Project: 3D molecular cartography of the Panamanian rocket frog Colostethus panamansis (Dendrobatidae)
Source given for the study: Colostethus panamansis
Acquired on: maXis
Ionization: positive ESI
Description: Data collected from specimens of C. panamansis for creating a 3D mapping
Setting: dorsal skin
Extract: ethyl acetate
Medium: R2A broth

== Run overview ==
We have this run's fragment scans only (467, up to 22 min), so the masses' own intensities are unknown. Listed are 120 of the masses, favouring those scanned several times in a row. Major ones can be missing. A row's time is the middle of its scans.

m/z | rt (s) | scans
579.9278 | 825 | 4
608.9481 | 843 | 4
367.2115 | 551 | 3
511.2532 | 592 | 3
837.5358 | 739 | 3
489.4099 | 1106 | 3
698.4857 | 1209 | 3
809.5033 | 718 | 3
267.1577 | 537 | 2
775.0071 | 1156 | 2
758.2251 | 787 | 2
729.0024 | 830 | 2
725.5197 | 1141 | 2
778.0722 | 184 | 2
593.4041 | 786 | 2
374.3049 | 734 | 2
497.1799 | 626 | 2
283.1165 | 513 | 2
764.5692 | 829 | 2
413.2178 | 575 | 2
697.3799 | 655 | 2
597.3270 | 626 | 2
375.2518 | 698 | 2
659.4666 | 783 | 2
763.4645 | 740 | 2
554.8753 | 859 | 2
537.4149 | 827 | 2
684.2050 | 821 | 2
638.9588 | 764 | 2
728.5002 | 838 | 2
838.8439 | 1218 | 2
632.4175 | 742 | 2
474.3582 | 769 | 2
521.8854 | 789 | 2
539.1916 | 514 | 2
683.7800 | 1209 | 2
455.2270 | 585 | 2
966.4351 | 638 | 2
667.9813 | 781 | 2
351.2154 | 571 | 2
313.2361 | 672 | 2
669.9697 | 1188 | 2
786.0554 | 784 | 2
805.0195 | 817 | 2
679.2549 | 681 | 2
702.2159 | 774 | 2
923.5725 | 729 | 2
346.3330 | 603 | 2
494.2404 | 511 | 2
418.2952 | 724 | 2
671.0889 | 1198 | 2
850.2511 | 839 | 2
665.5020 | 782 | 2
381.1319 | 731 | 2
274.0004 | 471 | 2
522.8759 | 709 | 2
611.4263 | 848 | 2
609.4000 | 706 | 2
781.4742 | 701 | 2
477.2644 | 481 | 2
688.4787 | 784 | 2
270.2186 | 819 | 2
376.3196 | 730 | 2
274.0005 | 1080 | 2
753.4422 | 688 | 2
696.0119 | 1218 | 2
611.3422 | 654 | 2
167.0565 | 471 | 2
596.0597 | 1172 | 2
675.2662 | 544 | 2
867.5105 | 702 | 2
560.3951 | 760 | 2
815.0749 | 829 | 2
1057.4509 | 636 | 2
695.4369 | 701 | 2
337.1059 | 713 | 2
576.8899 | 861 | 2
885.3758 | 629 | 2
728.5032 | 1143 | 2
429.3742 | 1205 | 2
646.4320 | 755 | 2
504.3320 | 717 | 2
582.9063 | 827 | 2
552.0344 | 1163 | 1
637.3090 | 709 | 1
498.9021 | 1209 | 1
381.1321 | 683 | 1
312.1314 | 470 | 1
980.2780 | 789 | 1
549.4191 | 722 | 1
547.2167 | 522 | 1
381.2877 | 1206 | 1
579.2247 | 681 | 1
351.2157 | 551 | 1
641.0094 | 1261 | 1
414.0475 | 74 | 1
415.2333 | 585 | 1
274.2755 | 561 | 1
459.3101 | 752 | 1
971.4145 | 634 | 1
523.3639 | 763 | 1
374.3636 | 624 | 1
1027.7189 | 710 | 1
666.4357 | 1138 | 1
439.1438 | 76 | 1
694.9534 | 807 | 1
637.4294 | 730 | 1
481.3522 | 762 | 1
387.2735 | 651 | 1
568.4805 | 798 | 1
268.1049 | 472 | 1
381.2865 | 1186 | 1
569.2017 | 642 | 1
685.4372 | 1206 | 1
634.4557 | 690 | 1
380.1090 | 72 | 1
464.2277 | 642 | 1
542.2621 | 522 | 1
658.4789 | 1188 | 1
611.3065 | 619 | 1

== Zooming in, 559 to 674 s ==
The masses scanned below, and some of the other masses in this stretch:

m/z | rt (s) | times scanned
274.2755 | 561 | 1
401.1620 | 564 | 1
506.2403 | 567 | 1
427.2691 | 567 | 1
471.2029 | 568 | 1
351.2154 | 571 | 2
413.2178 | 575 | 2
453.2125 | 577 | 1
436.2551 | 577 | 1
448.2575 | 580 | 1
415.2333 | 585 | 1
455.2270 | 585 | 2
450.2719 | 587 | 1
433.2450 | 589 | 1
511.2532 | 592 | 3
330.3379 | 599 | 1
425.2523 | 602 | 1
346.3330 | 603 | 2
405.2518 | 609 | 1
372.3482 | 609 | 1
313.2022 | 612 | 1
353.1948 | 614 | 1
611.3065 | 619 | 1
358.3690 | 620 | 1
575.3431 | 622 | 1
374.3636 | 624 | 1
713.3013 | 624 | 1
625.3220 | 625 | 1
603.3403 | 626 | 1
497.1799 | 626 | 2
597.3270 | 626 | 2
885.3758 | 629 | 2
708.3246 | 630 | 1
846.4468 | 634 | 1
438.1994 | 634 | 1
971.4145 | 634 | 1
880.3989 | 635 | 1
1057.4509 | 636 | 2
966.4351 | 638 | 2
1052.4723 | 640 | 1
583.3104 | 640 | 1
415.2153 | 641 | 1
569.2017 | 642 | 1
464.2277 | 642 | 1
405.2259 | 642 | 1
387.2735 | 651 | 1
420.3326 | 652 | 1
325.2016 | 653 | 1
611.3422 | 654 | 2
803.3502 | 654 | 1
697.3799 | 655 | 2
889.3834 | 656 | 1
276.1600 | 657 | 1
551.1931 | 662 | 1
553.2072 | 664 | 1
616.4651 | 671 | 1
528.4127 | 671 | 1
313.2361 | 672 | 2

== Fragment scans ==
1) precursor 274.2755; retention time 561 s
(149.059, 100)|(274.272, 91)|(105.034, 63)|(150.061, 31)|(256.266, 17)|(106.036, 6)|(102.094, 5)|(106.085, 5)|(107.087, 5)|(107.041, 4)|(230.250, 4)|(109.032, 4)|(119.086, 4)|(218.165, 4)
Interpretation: The ion is C16H36NO2+. A better scan would help confirm this.

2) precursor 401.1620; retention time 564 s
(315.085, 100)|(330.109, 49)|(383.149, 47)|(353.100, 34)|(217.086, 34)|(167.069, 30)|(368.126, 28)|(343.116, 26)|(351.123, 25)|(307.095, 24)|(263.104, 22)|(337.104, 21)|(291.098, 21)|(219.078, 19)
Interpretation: Tentative composition C22H25O7+. A better scan would help confirm this. (p = 0.81).
Assigned peaks:
  167.069 C9H11O3+
  217.086 C13H13O3+
  219.078 C16H11O+
  263.104 C18H15O2+
  307.095 C19H15O4+
  315.085 C17H15O6+ loss of C5H10O
  337.104 C20H17O5+
  343.116 C19H19O6+ loss of C3H6O
  351.123 C21H19O5+
  353.100 C20H17O6+
  383.149 C22H23O6+ loss of H2O

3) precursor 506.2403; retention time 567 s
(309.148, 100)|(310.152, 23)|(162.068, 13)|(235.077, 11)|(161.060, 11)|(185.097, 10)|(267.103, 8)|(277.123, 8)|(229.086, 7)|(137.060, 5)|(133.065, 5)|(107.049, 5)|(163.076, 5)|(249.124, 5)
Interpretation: Ion C26H36NO9+, likely [M+NH4]+ of C26H32O9; structure open. (p = 0.94).
Assigned peaks:
  107.049 C7H7O+
  133.065 C9H9O+
  137.060 C8H9O2+
  161.060 C10H9O2+
  163.076 C10H11O2+
  185.097 C13H13O+
  229.086 C14H13O3+
  235.077 C16H11O2+
  267.103 C17H15O3+
  277.123 C19H17O2+
  309.148 C20H21O3+

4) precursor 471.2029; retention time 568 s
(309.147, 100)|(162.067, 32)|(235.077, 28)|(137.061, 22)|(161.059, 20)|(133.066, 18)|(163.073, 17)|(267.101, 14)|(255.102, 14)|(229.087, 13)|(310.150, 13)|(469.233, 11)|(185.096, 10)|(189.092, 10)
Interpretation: Appears at about the same time as scan 3, and together they fit one molecule, C26H32O9, as [M+NH4]+ there and [M+H-H2O]+ here. So this ion is probably C26H31O8+.
Assigned peaks:
  133.066 C9H9O+
  137.061 C8H9O2+
  161.059 C10H9O2+
  185.096 C13H13O+
  189.092 C12H13O2+
  229.087 C14H13O3+
  235.077 C16H11O2+
  255.102 C16H15O3+
  267.101 C17H15O3+
  309.147 C20H21O3+

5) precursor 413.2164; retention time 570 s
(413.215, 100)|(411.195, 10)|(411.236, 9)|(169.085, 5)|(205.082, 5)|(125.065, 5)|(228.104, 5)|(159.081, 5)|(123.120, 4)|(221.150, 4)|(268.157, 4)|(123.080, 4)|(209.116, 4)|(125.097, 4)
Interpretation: Tentative composition C19H34NaO8+. This ion alone may not settle the call.

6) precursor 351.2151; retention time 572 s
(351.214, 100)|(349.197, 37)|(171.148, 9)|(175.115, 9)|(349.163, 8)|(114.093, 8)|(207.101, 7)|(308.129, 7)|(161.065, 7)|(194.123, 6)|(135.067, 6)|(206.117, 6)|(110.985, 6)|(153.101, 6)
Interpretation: Tentative composition C18H32NaO5+. The call may need more than this one scan.

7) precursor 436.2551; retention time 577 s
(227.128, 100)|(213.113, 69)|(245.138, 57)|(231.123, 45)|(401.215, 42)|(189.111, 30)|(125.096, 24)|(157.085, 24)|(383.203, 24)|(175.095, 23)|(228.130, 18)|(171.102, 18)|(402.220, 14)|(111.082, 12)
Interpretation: Tentative composition C20H38NO9+.
Assigned peaks:
  111.082 C7H11O+
  125.096 C8H13O+
  157.085 C8H13O3+
  171.102 C9H15O3+
  175.095 C8H15O4+
  189.111 C9H17O4+
  213.113 C11H17O4+
  227.128 C12H19O4+
  231.123 C11H19O5+
  245.138 C12H21O5+
  383.203 C20H31O7+ loss of 2 H2O + NH3
  401.215 C20H33O8+ loss of H2O + NH3

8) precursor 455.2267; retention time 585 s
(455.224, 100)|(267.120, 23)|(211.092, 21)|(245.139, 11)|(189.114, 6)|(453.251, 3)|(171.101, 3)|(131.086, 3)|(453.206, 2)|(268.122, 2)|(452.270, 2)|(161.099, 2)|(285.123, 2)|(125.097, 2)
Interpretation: Tentative composition C21H36NaO9+.
Assigned peaks:
  125.097 C8H13O+
  131.086 C10H11+
  171.101 C9H15O3+
  189.114 C9H17O4+
  211.092 C9H16NaO4+
  455.224 C21H36NaO9+ (precursor)

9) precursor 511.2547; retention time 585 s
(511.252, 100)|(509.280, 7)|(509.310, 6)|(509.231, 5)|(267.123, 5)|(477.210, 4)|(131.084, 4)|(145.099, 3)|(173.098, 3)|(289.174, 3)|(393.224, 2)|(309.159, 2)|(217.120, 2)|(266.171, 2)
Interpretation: Tentative composition C26H39O10+. The call may need more than this one scan.

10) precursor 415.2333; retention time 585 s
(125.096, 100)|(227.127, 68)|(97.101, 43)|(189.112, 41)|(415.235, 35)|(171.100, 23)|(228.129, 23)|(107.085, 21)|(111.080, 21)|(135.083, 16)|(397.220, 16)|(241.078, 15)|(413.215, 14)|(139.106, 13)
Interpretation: Mass differences fit H2O to 397.220. Small ions: 97.101 C7H13+.

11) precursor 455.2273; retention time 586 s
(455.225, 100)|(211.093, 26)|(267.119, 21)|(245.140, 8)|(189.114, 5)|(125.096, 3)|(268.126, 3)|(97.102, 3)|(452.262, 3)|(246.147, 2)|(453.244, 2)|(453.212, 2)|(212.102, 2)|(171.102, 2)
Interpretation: Tentative composition C21H36NaO9+.
Assigned peaks:
  97.102 C7H13+
  125.096 C8H13O+
  171.102 C9H15O3+
  189.114 C9H17O4+
  211.093 C9H16NaO4+
  245.140 C12H21O5+
  267.119 C12H20NaO5+
  455.225 C21H36NaO9+ (precursor)

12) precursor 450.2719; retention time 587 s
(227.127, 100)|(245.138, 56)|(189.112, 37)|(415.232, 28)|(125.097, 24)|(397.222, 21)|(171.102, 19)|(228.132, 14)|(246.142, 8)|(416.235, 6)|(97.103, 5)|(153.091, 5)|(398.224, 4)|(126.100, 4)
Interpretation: Tentative composition C21H40NO9+.
Assigned peaks:
  125.097 C8H13O+
  153.091 C9H13O2+
  171.102 C9H15O3+
  189.112 C9H17O4+
  227.127 C12H19O4+
  245.138 C12H21O5+
  397.222 C21H33O7+ loss of 2 H2O + NH3
  415.232 C21H35O8+ loss of H2O + NH3

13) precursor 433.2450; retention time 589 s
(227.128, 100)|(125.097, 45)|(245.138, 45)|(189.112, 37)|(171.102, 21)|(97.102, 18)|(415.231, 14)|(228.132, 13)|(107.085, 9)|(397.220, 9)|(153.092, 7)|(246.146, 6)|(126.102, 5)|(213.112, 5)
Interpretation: Reads as magnesium adduct ion (MgC18H39N3O5S+). (p = 0.54)

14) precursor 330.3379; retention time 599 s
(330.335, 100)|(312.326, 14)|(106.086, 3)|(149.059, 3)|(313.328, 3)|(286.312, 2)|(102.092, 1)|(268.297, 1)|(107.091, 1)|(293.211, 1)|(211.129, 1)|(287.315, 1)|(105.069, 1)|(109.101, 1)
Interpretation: The ion is C20H44NO2+. (p = 1.00). Likely class: Fatty Acyls.
Assigned peaks:
  109.101 C8H13+
  268.297 C18H38N+ loss of C2H6O2
  286.312 C18H40NO+ loss of C2H4O
  312.326 C20H42NO+ loss of H2O
  330.335 C20H44NO2+ (precursor)

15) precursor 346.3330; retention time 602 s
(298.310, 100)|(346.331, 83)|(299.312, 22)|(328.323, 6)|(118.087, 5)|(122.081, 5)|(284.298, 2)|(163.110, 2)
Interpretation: The ion is C20H44NO3+. (p = 1.00). Likely class: Organonitrogen compounds.
Chance of each structure for C20H44NO3 [M]+:
  CCCCCCCCCCCCCCCC[N+](O)(CCO)CCO (in silico): 0.18
  other: 0.82
Assigned peaks:
  118.087 C5H12NO2+
  122.081 C4H12NO3+
  298.310 C19H40NO+ loss of CH4O2
  328.323 C20H42NO2+ loss of H2O
  346.331 C20H44NO3+ (precursor)

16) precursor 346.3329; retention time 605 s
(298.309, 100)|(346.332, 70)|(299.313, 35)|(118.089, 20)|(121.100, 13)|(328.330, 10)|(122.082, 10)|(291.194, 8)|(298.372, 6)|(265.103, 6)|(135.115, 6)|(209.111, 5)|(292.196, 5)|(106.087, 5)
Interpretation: The ion is C20H44NO3+. (p = 0.98). Likely class: Organonitrogen compounds. A better scan would help confirm this.
Chance of each structure for C20H44NO3 [M]+:
  CCCCCCCCCCCCCCCC[N+](O)(CCO)CCO (in silico): 0.16
  other: 0.84
Assigned peaks:
  106.087 C4H12NO2+
  121.100 C9H13+
  122.082 C4H12NO3+
  135.115 C10H15+
  298.309 C19H40NO+ loss of CH4O2
  346.332 C20H44NO3+ (precursor)

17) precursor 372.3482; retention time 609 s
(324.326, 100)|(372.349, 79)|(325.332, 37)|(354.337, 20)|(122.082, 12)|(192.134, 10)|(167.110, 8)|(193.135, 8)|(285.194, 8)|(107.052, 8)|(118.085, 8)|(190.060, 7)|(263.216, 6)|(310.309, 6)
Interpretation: Tentative composition C22H46NO3+. (p = 0.83).
Chance of each structure for C22H45NO3 [M+H]+:
  N,N-bis(2-hydroxyethyl)octadec-9-en-1-amine oxide, CCCCCCCCC=CCCCCCCCC[N+]([O-])(CCO)CCO: 0.12
  other: 0.88
Assigned peaks:
  118.085 C5H12NO2+
  122.082 C4H12NO3+
  310.309 C20H40NO+ loss of C2H6O2
  324.326 C21H42NO+ loss of CH4O2
  354.337 C22H44NO2+ loss of H2O
  372.349 C22H46NO3+ (precursor)

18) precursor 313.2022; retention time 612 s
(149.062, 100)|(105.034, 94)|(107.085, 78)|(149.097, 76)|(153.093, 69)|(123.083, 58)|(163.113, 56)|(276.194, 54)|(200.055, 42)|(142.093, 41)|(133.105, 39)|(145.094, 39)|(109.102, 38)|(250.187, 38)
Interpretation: Tentative composition C17H29O5+.

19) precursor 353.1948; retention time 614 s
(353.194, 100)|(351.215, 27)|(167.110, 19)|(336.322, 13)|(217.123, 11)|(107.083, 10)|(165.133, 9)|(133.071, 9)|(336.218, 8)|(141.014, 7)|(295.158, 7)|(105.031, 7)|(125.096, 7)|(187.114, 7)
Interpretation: The ion is C17H30NaO6+. This ion alone may not settle the call.

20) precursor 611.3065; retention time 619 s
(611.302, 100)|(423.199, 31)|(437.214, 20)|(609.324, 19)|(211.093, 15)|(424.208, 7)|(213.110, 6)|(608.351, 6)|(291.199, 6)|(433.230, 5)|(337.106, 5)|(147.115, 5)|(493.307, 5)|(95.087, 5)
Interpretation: Tentative composition C29H48NaO12+.
Assigned peaks:
  95.087 C7H11+
  211.093 C9H16NaO4+
  611.302 C29H48NaO12+ (precursor)

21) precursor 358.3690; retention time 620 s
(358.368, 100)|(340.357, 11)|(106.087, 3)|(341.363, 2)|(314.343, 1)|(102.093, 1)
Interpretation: The ion is C22H48NO2+. A better scan would help confirm this. (p = 0.98).
Assigned peaks:
  314.343 C20H44NO+ loss of C2H4O
  340.357 C22H46NO+ loss of H2O
  358.368 C22H48NO2+ (precursor)

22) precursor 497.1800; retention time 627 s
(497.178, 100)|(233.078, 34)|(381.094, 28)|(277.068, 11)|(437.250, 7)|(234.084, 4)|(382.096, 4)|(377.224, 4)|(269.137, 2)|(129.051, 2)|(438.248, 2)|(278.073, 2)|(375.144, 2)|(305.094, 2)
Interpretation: Ion C25H30NaO9+, likely [M+Na]+ of C25H30O9; structure open. (p = 0.87). Likely class: Benzene and substituted derivatives.
Assigned peaks:
  129.051 C4H10NaO3+
  233.078 C11H14NaO4+
  381.094 C19H18NaO7+
  497.178 C25H30NaO9+ (precursor)

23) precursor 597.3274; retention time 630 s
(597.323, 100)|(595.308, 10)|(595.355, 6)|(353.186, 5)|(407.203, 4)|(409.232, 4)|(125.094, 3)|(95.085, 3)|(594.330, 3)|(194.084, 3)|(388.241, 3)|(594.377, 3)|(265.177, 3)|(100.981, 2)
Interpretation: Tentative composition C29H50NaO11+. A better scan would help confirm this.

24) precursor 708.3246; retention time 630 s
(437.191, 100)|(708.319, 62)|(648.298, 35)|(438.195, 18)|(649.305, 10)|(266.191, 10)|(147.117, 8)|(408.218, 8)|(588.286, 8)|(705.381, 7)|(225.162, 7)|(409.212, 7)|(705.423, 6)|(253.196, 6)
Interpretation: Mass differences fit C2H4O2 to 648.298. Tentative formulas, best first: C35H50NO14+, score 0.14.

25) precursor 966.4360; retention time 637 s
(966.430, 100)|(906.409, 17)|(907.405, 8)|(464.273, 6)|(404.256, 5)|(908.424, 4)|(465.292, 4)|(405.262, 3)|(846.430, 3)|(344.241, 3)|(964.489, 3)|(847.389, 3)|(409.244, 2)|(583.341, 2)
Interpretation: Mass differences fit C2H4O2 to 906.409.

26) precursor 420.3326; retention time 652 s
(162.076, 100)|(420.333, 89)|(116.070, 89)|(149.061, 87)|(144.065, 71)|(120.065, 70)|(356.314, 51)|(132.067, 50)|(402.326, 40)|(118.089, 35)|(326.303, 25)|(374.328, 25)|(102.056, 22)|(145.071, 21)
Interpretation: Ion C22H46NO6+, likely [M+H]+ of C22H45NO6; structure open. (p = 0.96).
Assigned peaks:
  102.056 C4H8NO2+
  116.070 C5H10NO2+
  120.065 C4H10NO3+
  132.067 C5H10NO3+
  144.065 C6H10NO3+
  149.061 C9H9O2+
  162.076 C6H12NO4+
  326.303 C20H40NO2+ loss of C2H6O4
  356.314 C21H42NO3+ loss of CH2O2 + H2O
  374.328 C21H44NO4+ loss of CH2O2
  402.326 C22H44NO5+ loss of H2O
  420.333 C22H46NO6+ (precursor)

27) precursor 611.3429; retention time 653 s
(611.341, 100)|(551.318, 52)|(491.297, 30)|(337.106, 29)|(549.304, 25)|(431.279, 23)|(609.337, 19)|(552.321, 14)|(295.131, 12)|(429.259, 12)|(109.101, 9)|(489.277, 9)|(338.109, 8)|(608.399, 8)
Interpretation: Mass differences fit C2H4O2 to 551.318, C6H12O6 to 431.279.

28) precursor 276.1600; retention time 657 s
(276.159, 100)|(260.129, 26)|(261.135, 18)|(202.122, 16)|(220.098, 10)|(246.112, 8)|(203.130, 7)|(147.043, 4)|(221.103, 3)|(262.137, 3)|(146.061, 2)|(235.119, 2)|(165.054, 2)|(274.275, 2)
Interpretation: Ion C16H22NO3+, likely [M+H]+ of C16H21NO3; structure open. (p = 0.82).
Assigned peaks:
  146.061 C9H8NO+
  147.043 C9H7O2+
  165.054 C9H9O3+
  202.122 C13H16NO+ loss of C3H6O2
  220.098 C12H14NO3+ loss of C4H8
  246.112 C14H16NO3+ loss of C2H6
  260.129 C15H18NO3+ loss of CH4
  276.159 C16H22NO3+ (precursor)

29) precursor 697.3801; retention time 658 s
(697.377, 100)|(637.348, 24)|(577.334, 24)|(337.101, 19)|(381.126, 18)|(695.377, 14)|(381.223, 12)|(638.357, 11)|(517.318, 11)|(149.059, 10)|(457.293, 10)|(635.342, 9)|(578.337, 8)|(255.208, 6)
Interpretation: Mass differences fit C6H12O6 to 517.318.

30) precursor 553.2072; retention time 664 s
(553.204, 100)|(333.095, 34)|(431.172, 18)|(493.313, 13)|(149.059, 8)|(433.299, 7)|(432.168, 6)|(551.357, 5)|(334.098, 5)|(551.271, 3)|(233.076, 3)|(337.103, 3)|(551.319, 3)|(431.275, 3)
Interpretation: Tentative composition C28H34NaO10+. A better scan would help confirm this. (p = 0.73).
Assigned peaks:
  233.076 C11H14NaO4+
  337.103 C18H18NaO5+
  553.204 C28H34NaO10+ (precursor)

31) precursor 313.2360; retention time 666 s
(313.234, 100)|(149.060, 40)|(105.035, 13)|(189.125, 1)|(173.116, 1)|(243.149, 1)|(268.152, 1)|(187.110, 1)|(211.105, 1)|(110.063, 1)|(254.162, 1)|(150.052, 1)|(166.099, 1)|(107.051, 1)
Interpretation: Tentative formulas, best first: C18H33O4+, score 0.65. The first would be C18H32O4 as [M+H]+. Under C18H33O4+: fragments: 149.060 C9H9O2+, 105.035 C7H5O+.

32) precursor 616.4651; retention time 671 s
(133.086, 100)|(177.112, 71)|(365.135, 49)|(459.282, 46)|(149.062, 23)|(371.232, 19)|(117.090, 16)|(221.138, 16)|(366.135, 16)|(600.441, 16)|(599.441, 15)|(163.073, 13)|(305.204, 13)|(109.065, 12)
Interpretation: Tentative composition C30H66NO11+. (p = 0.69).
Chance of each structure for C30H62O11 [M+NH4]+:
  CCCCCCCCCCOCCOCCOCCOCCOCCOCCOCCOCCOCCOCCO: 0.28
  CCCCCCC(CCC)OCCOCCOCCOCCOCCOCCOCCOCCOCCOCCO: 0.07
  CCCCCCCCCCC(O)COCCOCCOCCOCCOCCOCCOCCOCCOCCO: 0.04
  other: 0.61
Assigned peaks:
  109.065 C7H9O+
  117.090 C6H13O2+
  133.086 C6H13O3+
  177.112 C8H17O4+
  221.138 C10H21O5+
  371.232 C16H35O9+
  459.282 C20H43O11+
  599.441 C30H63O11+ loss of NH3

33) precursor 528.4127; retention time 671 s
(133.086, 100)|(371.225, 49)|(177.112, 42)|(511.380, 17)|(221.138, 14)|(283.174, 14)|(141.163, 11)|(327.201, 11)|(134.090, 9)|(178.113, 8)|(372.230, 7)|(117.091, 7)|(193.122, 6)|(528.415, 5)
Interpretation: Ion C26H58NO9+, likely [M+NH4]+ of C26H54O9; structure open. (p = 0.73). Likely class: Organooxygen compounds.
Chance of each structure for C26H54O9 [M+NH4]+:
  CCCCCCCCCCOCCOCCOCCOCCOCCOCCOCCOCCO: 0.48
  other: 0.52
Assigned peaks:
  117.091 C6H13O2+
  133.086 C6H13O3+
  141.163 C10H21+
  177.112 C8H17O4+
  193.122 C12H17O2+
  221.138 C10H21O5+
  283.174 C12H27O7+
  327.201 C14H31O8+
  371.225 C16H35O9+
  511.380 C26H55O9+ loss of NH3
  528.415 C26H58NO9+ (precursor)

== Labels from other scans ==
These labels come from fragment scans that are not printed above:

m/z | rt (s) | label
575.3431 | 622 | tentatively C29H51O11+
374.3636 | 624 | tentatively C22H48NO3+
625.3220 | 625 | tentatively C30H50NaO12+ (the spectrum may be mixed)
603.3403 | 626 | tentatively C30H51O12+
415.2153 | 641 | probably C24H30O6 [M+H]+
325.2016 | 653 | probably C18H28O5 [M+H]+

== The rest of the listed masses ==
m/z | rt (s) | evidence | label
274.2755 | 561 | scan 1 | probably C16H36NO2+
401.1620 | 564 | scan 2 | tentatively C22H25O7+
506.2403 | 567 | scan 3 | probably C26H32O9 [M+NH4]+
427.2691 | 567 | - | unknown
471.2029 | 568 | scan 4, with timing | probably [M+H-H2O]+ of the molecule that gives 506.2403 (C26H32O9)
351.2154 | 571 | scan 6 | tentatively C18H32NaO5+
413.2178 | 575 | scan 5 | tentatively C19H34NaO8+
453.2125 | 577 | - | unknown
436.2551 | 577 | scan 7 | tentatively C20H38NO9+
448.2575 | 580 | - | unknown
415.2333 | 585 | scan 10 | unknown
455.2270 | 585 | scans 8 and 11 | tentatively C21H36NaO9+
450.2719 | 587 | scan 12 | tentatively C21H40NO9+
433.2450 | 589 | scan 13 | probably a magnesium adduct ion
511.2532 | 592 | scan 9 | tentatively C26H39O10+
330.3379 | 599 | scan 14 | C20H44NO2+
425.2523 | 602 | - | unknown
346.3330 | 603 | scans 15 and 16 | C20H44NO3+
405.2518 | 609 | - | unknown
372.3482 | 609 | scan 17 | tentatively C22H46NO3+
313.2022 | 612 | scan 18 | tentatively C17H29O5+
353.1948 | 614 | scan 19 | probably C17H30NaO6+
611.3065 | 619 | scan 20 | tentatively C29H48NaO12+
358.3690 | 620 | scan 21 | probably C22H48NO2+
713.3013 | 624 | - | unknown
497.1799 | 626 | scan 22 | probably C25H30O9 [M+Na]+
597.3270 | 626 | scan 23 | tentatively C29H50NaO11+
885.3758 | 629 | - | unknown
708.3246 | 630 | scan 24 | unknown
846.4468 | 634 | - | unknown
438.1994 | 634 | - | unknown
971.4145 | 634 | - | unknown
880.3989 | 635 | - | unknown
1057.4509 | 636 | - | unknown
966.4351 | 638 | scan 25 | unknown
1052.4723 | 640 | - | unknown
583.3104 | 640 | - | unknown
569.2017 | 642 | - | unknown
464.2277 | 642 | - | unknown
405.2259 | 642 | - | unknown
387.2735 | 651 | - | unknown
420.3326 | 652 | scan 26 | probably C22H45NO6 [M+H]+
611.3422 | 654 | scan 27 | unknown
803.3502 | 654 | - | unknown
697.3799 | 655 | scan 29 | unknown
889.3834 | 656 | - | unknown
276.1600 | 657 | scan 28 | probably C16H21NO3 [M+H]+
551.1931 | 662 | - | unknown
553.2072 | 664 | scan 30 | tentatively C28H34NaO10+
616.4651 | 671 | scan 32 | tentatively C30H66NO11+
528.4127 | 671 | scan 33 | probably C26H54O9 [M+NH4]+
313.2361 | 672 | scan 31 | unknown

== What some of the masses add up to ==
- At 567 s, 2 masses probably come from one molecule, C26H32O9: 506.2403 [M+NH4]+ and 471.2029 [M+H-H2O]+.